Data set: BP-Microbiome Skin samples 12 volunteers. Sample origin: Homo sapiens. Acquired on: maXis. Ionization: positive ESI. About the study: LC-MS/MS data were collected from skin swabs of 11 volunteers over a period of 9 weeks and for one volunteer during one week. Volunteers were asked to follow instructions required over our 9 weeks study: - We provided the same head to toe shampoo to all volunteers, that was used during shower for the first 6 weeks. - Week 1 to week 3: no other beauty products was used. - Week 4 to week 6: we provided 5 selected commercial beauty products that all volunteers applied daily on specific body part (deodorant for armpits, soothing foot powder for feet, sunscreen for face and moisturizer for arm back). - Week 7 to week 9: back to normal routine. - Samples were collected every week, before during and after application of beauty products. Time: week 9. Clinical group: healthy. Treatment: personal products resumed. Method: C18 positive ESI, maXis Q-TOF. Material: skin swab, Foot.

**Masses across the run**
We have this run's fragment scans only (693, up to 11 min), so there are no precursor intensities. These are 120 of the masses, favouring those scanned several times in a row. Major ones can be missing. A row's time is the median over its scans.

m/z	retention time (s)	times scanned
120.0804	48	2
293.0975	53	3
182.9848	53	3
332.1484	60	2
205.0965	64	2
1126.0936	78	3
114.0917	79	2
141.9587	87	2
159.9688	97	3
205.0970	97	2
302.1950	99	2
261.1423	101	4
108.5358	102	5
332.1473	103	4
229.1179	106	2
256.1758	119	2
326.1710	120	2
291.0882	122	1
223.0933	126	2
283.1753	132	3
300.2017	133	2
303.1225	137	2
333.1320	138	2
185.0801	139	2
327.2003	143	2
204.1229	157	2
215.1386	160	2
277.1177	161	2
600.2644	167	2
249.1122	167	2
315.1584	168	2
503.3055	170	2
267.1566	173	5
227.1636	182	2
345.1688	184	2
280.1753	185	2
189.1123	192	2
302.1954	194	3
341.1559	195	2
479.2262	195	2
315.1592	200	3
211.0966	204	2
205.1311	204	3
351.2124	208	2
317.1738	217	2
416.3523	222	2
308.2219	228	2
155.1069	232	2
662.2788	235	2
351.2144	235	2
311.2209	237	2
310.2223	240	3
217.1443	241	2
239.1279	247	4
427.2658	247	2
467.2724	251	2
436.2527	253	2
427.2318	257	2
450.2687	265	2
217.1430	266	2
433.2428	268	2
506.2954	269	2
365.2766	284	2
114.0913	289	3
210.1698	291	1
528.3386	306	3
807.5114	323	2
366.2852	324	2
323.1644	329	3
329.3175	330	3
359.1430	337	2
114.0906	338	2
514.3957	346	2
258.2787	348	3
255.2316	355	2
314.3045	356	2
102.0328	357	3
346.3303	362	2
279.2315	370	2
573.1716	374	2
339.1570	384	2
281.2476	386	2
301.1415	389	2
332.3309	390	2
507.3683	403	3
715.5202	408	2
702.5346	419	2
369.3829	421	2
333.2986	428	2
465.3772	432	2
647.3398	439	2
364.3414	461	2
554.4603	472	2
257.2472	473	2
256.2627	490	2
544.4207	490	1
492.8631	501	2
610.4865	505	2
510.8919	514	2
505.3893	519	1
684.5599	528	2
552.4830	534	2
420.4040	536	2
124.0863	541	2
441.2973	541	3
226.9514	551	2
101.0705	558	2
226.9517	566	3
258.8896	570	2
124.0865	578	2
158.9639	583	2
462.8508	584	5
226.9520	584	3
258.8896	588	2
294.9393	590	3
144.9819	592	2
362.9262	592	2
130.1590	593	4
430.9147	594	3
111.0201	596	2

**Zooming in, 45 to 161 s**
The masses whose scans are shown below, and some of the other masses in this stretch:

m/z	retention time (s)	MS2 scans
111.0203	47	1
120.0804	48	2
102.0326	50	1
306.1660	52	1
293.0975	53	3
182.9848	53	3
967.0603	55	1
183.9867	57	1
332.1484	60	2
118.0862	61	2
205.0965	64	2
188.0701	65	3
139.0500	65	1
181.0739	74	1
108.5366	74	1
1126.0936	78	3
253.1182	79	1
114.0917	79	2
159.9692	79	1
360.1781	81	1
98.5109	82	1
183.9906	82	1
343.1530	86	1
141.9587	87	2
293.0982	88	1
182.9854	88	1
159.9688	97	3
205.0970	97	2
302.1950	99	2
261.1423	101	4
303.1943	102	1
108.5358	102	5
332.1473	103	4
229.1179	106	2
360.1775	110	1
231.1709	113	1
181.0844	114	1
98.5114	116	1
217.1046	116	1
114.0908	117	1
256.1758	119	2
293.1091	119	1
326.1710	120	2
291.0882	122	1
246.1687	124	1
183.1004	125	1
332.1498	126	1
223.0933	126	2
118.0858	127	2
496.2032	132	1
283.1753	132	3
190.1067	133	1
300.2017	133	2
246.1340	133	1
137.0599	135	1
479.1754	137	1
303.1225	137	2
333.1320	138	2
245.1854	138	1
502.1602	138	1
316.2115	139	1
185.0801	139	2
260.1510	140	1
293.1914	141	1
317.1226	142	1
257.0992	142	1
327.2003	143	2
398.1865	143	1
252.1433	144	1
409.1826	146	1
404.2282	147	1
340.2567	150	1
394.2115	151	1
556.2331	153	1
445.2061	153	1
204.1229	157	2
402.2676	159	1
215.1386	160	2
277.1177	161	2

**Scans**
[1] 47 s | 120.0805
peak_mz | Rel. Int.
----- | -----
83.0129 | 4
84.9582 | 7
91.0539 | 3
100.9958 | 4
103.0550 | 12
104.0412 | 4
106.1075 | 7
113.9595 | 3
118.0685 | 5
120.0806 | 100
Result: Ion formula probably C8H10N+.

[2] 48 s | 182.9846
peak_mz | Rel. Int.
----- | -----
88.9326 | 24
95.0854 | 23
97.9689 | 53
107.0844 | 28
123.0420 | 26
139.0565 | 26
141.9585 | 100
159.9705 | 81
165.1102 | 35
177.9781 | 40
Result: Likely inorganic or metal-containing ion. A better scan would help confirm this. Confidence 0.78.

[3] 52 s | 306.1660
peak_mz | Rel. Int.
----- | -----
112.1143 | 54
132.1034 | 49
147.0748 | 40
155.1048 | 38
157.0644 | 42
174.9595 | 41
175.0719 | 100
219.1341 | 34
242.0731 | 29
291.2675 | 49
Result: Composition C12H24N3O6+; not identified further. A better scan would help confirm this. Much of the strong signal is not assigned to this ion.

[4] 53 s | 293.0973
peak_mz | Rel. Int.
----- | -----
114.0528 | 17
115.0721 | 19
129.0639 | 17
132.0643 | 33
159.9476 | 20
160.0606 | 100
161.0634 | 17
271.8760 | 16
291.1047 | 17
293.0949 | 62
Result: Likely EDTA, O=C(O)CN(CCN(CC(=O)O)CC(=O)O)CC(=O)O (C10H16N2O8, [M+H]+).

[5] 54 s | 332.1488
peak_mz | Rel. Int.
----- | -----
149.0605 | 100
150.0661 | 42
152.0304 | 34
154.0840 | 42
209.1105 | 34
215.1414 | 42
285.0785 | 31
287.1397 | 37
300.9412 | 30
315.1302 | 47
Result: Composition C18H22NO5+; not identified further. A better scan would help confirm this. Much of the strong signal is not assigned to this ion.

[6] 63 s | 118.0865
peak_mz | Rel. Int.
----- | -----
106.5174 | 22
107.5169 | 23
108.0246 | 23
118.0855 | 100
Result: Ion formula probably C5H12NO2+. A better scan would help confirm this.

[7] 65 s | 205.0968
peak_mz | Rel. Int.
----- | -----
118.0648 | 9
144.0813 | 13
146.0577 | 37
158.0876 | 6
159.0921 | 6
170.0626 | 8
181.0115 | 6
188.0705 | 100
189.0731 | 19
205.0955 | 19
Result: Likely Tryptophan, NC(Cc1c[nH]c2ccccc12)C(=O)O (C11H12N2O2, [M+H]+). A better scan would help confirm this. Confidence 0.87.
Assigned peaks:
  118.0648 = C8H8N+ from *c1c[nH]c2ccccc12
  144.0813 = C10H10N+ (loss of CH3NO2)
  159.0921 = C10H11N2+ tryptophan immonium
  188.0705 = C11H10NO2+ (loss of NH3)
  205.0955 = C11H13N2O2+ precursor
Candidates for C11H12N2O2 [M+H]+, with the chance of each:
  87% Tryptophan, NC(Cc1c[nH]c2ccccc12)C(=O)O
  13% not listed

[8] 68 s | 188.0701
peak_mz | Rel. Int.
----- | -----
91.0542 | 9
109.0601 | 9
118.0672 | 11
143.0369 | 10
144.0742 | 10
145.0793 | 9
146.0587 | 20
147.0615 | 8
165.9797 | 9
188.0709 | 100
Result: Appears at about the same time as scan 7, and together they fit one molecule, C11H12N2O2, as [M+H]+ there and [M+H-NH3]+ here. That would make the ion C11H10NO2+.

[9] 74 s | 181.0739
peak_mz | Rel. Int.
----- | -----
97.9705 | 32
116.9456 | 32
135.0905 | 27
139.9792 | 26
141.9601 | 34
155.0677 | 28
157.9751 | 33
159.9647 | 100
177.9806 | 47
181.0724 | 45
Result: Likely inorganic or metal-containing ion. A better scan would help confirm this. Confidence 0.78.

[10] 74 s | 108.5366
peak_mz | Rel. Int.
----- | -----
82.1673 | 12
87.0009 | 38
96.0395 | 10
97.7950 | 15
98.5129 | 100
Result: Likely inorganic or metal-containing ion. A better scan would help confirm this. Confidence 0.74.

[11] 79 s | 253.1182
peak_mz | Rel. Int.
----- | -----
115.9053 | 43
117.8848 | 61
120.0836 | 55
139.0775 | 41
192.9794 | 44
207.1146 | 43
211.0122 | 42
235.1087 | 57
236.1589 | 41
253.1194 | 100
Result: Ion formula probably C12H17N2O4+. A better scan would help confirm this. Much of the strong signal is not assigned to this ion.

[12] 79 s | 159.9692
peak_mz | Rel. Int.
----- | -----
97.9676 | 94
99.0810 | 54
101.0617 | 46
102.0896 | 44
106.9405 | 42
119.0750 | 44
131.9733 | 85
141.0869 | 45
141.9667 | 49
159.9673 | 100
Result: Neutral losses: CO to 131.9733.

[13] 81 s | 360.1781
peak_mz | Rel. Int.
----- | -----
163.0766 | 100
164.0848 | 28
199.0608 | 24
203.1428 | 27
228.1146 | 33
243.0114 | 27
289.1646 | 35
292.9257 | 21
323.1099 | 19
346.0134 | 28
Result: Ion formula probably C20H26NO5+. A better scan would help confirm this. Confidence 0.82.
Assigned peaks:
  163.0766 = C10H11O2+
  199.0608 = C9H11O5+
  203.1428 = C14H19O+

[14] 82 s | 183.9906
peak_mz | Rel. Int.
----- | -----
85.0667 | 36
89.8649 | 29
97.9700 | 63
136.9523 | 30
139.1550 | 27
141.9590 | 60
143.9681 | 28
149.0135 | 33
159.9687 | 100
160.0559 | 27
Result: Likely inorganic or metal-containing ion. A better scan would help confirm this. Confidence 0.78.

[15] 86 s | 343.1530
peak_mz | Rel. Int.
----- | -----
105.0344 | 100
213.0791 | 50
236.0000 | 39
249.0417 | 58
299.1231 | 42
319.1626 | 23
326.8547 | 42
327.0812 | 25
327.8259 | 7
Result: Ion formula probably C20H23O5+. A better scan would help confirm this. Much of the strong signal is not assigned to this ion.

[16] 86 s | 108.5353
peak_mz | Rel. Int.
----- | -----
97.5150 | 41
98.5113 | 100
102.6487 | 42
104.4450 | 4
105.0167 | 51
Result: Likely inorganic or metal-containing ion. A better scan would help confirm this. Confidence 0.76.

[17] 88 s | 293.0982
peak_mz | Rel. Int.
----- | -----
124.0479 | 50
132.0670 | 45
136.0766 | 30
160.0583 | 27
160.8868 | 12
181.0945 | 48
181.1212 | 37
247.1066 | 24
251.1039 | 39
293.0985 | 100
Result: [M+H]+ of C10H16N2O8; best candidate, uncertain: EDTA, O=C(O)CN(CCN(CC(=O)O)CC(=O)O)CC(=O)O. Confidence 0.69.
Assigned peaks:
  136.0766 = C8H10NO+
  293.0985 = C10H17N2O8+ precursor
Candidates for C10H16N2O8 [M+H]+, with the chance of each:
  69% EDTA, O=C(O)CN(CCN(CC(=O)O)CC(=O)O)CC(=O)O
  31% not listed

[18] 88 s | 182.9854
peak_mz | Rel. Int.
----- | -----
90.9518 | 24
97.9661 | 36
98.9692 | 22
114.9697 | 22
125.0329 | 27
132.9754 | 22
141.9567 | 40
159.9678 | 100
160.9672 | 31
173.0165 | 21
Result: Likely inorganic or metal-containing ion. A better scan would help confirm this. Confidence 0.78.

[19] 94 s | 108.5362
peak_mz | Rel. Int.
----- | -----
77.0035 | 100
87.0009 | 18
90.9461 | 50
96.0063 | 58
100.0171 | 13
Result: Likely inorganic or metal-containing ion. A better scan would help confirm this. Confidence 0.72.

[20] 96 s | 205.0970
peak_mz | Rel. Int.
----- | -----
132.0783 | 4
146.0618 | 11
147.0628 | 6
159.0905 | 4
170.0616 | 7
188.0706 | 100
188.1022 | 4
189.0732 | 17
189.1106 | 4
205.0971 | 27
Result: Likely Tryptophan, NC(Cc1c[nH]c2ccccc12)C(=O)O (C11H12N2O2, [M+H]+). Confidence 0.87. Likely class: Indoles and derivatives. A better scan would help confirm this.
Assigned peaks:
  159.0905 = C10H11N2+ tryptophan immonium
  188.0706 = C11H10NO2+ (loss of NH3)
  205.0971 = C11H13N2O2+ precursor
Candidates for C11H12N2O2 [M+H]+, with the chance of each:
  87% Tryptophan, NC(Cc1c[nH]c2ccccc12)C(=O)O
  13% not listed

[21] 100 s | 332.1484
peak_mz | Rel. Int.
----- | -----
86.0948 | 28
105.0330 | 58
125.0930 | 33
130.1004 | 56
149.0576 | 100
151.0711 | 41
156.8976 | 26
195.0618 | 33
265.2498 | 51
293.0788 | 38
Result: Composition C18H22NO5+; not identified further. A better scan would help confirm this. Much of the strong signal is not assigned to this ion.

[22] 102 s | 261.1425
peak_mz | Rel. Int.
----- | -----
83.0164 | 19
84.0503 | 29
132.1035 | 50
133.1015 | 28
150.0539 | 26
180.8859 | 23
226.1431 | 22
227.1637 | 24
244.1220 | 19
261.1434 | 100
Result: Composition C11H21N2O5+; not identified further. A better scan would help confirm this. Much of the strong signal is not assigned to this ion.

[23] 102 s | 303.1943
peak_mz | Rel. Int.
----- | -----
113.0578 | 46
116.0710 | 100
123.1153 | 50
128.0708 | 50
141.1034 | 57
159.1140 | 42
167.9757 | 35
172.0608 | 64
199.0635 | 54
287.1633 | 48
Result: Low-mass fragments fit 141.1034 C7H13N2O+, 116.0710 C5H10NO2+.

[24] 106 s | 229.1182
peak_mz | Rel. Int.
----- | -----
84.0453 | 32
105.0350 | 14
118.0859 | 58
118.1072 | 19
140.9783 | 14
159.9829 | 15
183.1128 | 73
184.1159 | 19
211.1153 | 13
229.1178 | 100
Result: Tentatively Pyroglutamylvaline, CC(C)C(NC(=O)C1CCC(=O)N1)C(=O)O or a related isomer (C10H16N2O4, [M+H]+). Confidence 0.56.
Assigned peaks:
  84.0453 = C4H6NO+
  118.0859 = C5H12NO2+
  183.1128 = C9H15N2O2+ (loss of CH2O2)
  229.1178 = C10H17N2O4+ precursor

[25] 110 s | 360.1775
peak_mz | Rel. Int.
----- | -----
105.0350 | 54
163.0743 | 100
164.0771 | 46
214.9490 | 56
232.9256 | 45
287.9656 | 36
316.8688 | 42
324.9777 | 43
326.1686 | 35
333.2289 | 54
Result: Ion formula probably C20H26NO5+. A better scan would help confirm this. Much of the strong signal is not assigned to this ion.

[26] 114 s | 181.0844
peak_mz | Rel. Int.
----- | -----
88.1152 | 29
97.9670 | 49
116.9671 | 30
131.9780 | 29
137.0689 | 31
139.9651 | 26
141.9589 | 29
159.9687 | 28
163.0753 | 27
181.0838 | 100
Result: Likely inorganic or metal-containing ion. A better scan would help confirm this. Confidence 0.78.

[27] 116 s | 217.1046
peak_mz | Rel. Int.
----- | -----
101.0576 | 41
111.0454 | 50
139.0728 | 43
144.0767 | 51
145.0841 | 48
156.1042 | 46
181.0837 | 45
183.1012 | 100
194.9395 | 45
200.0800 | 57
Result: Ion formula probably C6H13N6O3+.

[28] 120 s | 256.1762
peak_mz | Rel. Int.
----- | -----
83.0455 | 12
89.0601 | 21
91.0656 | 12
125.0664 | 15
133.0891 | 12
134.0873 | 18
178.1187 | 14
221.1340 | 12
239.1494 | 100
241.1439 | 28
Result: Likely pentaethylene glycol, OCCOCCOCCOCCOCCO (C10H22O6, [M+NH4]+). A better scan would help confirm this. Confidence 0.82.
Assigned peaks:
  89.0601 = C4H9O2+ from *CCOCCO
  239.1494 = C10H23O6+ (loss of NH3)
Candidates for C10H22O6 [M+NH4]+, with the chance of each:
  82% pentaethylene glycol, OCCOCCOCCOCCOCCO
  18% not listed

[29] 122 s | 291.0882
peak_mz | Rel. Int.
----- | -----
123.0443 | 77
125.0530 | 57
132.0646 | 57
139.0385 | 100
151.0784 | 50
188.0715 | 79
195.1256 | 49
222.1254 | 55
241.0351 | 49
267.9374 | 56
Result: Ion formula probably C15H15O6+. A better scan would help confirm this. Much of the strong signal is not assigned to this ion.

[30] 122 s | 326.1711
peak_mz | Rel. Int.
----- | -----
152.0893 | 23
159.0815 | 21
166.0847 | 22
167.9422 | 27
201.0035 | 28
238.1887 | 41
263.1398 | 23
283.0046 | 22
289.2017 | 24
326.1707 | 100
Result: Ion formula probably C15H24N3O5+. A better scan would help confirm this.

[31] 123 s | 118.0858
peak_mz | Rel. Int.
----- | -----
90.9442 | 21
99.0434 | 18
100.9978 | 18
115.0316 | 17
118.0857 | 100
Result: Ion formula probably C5H12NO2+.

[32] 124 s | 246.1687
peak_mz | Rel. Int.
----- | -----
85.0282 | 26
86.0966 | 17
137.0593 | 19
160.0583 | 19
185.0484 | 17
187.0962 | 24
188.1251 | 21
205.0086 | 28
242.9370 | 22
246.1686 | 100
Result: Ion formula probably C12H24NO4+. A better scan would help confirm this.

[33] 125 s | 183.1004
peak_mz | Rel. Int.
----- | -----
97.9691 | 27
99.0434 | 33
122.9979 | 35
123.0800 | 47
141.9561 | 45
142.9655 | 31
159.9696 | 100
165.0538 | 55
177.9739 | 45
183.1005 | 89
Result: Composition C10H15O3+; not identified further. A better scan would help confirm this. Much of the strong signal is not assigned to this ion.

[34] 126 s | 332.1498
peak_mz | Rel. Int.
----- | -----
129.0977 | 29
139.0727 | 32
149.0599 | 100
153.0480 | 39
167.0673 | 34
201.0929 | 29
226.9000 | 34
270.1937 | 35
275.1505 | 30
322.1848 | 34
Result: Ion formula probably C18H22NO5+. Much of the strong signal is not assigned to this ion.

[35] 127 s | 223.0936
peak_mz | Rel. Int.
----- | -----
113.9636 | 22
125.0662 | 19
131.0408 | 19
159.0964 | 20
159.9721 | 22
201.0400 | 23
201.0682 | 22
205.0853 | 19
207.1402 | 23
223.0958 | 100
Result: Ion formula probably C10H16NaO4+. Another ion of the same compound would help confirm this. Much of the strong signal is not assigned to this ion.

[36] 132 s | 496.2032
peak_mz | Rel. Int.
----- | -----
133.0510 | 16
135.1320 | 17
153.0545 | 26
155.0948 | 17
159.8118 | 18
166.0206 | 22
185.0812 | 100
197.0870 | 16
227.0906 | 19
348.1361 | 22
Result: Tentatively Kelampayoside A, COc1cc(OC2OC(COC3OCC(O)(CO)C3O)C(O)C(O)C2O)cc(OC)c1OC or a related isomer (C20H30O13, [M+NH4]+). A better scan would help confirm this. Confidence 0.53.
Assigned peaks:
  153.0545 = C8H9O3+
  185.0812 = C9H13O4+
  227.0906 = C11H15O5+
Candidates for C20H30O13 [M+NH4]+, with the chance of each:
  11% Kelampayoside A, COc1cc(OC2OC(COC3OCC(O)(CO)C3O)C(O)C(O)C2O)cc(OC)c1OC
  5% COc1cc(OC2OC(COC3OCC(O)C(O)C3O)C(O)C(O)C2O)cc(OC)c1OC
  3% COc1cc(OC2OC(COC3OC(CO)C(O)C3O)C(O)C(O)C2O)cc(OC)c1OC
  81% not listed

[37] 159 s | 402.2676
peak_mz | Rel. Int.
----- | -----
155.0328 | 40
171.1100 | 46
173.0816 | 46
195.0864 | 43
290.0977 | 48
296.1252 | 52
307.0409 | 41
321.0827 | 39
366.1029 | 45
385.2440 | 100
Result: Unassigned.

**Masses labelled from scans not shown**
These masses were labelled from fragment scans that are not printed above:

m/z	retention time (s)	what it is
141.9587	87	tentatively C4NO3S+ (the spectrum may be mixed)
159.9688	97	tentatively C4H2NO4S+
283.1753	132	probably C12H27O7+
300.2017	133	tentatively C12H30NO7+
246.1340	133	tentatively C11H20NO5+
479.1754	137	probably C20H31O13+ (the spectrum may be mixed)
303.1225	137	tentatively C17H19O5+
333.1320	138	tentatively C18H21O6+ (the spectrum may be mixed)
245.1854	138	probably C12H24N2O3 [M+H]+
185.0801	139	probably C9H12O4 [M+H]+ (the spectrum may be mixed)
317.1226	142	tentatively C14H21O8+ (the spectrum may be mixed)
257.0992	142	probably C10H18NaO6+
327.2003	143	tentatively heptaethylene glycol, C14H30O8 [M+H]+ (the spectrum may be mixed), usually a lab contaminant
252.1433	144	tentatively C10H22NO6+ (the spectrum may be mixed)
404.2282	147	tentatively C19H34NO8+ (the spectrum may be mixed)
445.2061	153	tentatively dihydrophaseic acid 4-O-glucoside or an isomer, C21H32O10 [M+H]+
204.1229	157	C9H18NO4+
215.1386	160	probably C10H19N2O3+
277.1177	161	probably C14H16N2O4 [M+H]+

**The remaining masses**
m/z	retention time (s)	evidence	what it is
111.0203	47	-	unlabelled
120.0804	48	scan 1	tentatively C8H10N+
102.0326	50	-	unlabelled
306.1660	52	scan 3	probably C12H24N3O6+ (the spectrum may be mixed)
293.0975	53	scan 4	likely EDTA, C10H16N2O8 [M+H]+, usually a lab contaminant
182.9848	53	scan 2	probably an inorganic or metal-containing ion
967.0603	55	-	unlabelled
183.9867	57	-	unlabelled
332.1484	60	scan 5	probably C18H22NO5+ (the spectrum may be mixed)
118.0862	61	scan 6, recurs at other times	tentatively C5H12NO2+ (perhaps background, or a peak's tail)
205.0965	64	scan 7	likely Tryptophan, C11H12N2O2 [M+H]+
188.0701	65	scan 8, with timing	probably [M+H-NH3]+ of the molecule that gives 205.0965 (likely Tryptophan)
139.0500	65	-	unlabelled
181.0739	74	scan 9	probably an inorganic or metal-containing ion
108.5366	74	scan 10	probably an inorganic or metal-containing ion
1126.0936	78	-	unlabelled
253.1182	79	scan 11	tentatively C12H17N2O4+ (the spectrum may be mixed)
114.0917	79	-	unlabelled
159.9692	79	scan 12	unlabelled
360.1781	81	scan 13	tentatively C20H26NO5+
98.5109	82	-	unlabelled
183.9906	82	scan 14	probably an inorganic or metal-containing ion
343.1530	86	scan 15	tentatively C20H23O5+ (the spectrum may be mixed)
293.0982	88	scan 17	tentatively EDTA, C10H16N2O8 [M+H]+, usually a lab contaminant
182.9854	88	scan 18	probably an inorganic or metal-containing ion
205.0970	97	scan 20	likely Tryptophan, C11H12N2O2 [M+H]+
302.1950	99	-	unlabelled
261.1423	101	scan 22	probably C11H21N2O5+ (the spectrum may be mixed)
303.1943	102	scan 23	unlabelled
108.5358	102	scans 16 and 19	probably an inorganic or metal-containing ion
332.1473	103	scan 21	probably C18H22NO5+ (the spectrum may be mixed)
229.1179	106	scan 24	tentatively Pyroglutamylvaline or an isomer, C10H16N2O4 [M+H]+
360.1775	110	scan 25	tentatively C20H26NO5+ (the spectrum may be mixed)
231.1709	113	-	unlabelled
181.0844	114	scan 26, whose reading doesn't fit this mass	unlabelled
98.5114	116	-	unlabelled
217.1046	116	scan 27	tentatively C6H13N6O3+
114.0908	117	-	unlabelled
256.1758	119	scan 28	likely pentaethylene glycol, C10H22O6 [M+NH4]+, usually a lab contaminant
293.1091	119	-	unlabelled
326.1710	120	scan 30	tentatively C15H24N3O5+
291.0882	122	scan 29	tentatively C15H15O6+ (the spectrum may be mixed)
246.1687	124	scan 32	tentatively C12H24NO4+
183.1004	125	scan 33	probably C10H15O3+ (the spectrum may be mixed)
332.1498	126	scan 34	tentatively C18H22NO5+ (the spectrum may be mixed)
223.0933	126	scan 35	tentatively C10H16NaO4+ (the spectrum may be mixed)
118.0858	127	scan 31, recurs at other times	tentatively C5H12NO2+ (perhaps background, or a peak's tail)
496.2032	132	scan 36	tentatively Kelampayoside A or an isomer, C20H30O13 [M+NH4]+
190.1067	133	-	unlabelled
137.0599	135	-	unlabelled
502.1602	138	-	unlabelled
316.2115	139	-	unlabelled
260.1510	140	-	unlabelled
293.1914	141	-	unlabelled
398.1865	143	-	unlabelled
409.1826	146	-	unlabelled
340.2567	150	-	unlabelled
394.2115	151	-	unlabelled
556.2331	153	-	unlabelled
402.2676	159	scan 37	unlabelled

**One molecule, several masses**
- At 64 s, 2 masses probably come from one molecule, likely Tryptophan (C11H12N2O2): 205.0965 [M+H]+ and 188.0701 [M+H-NH3]+.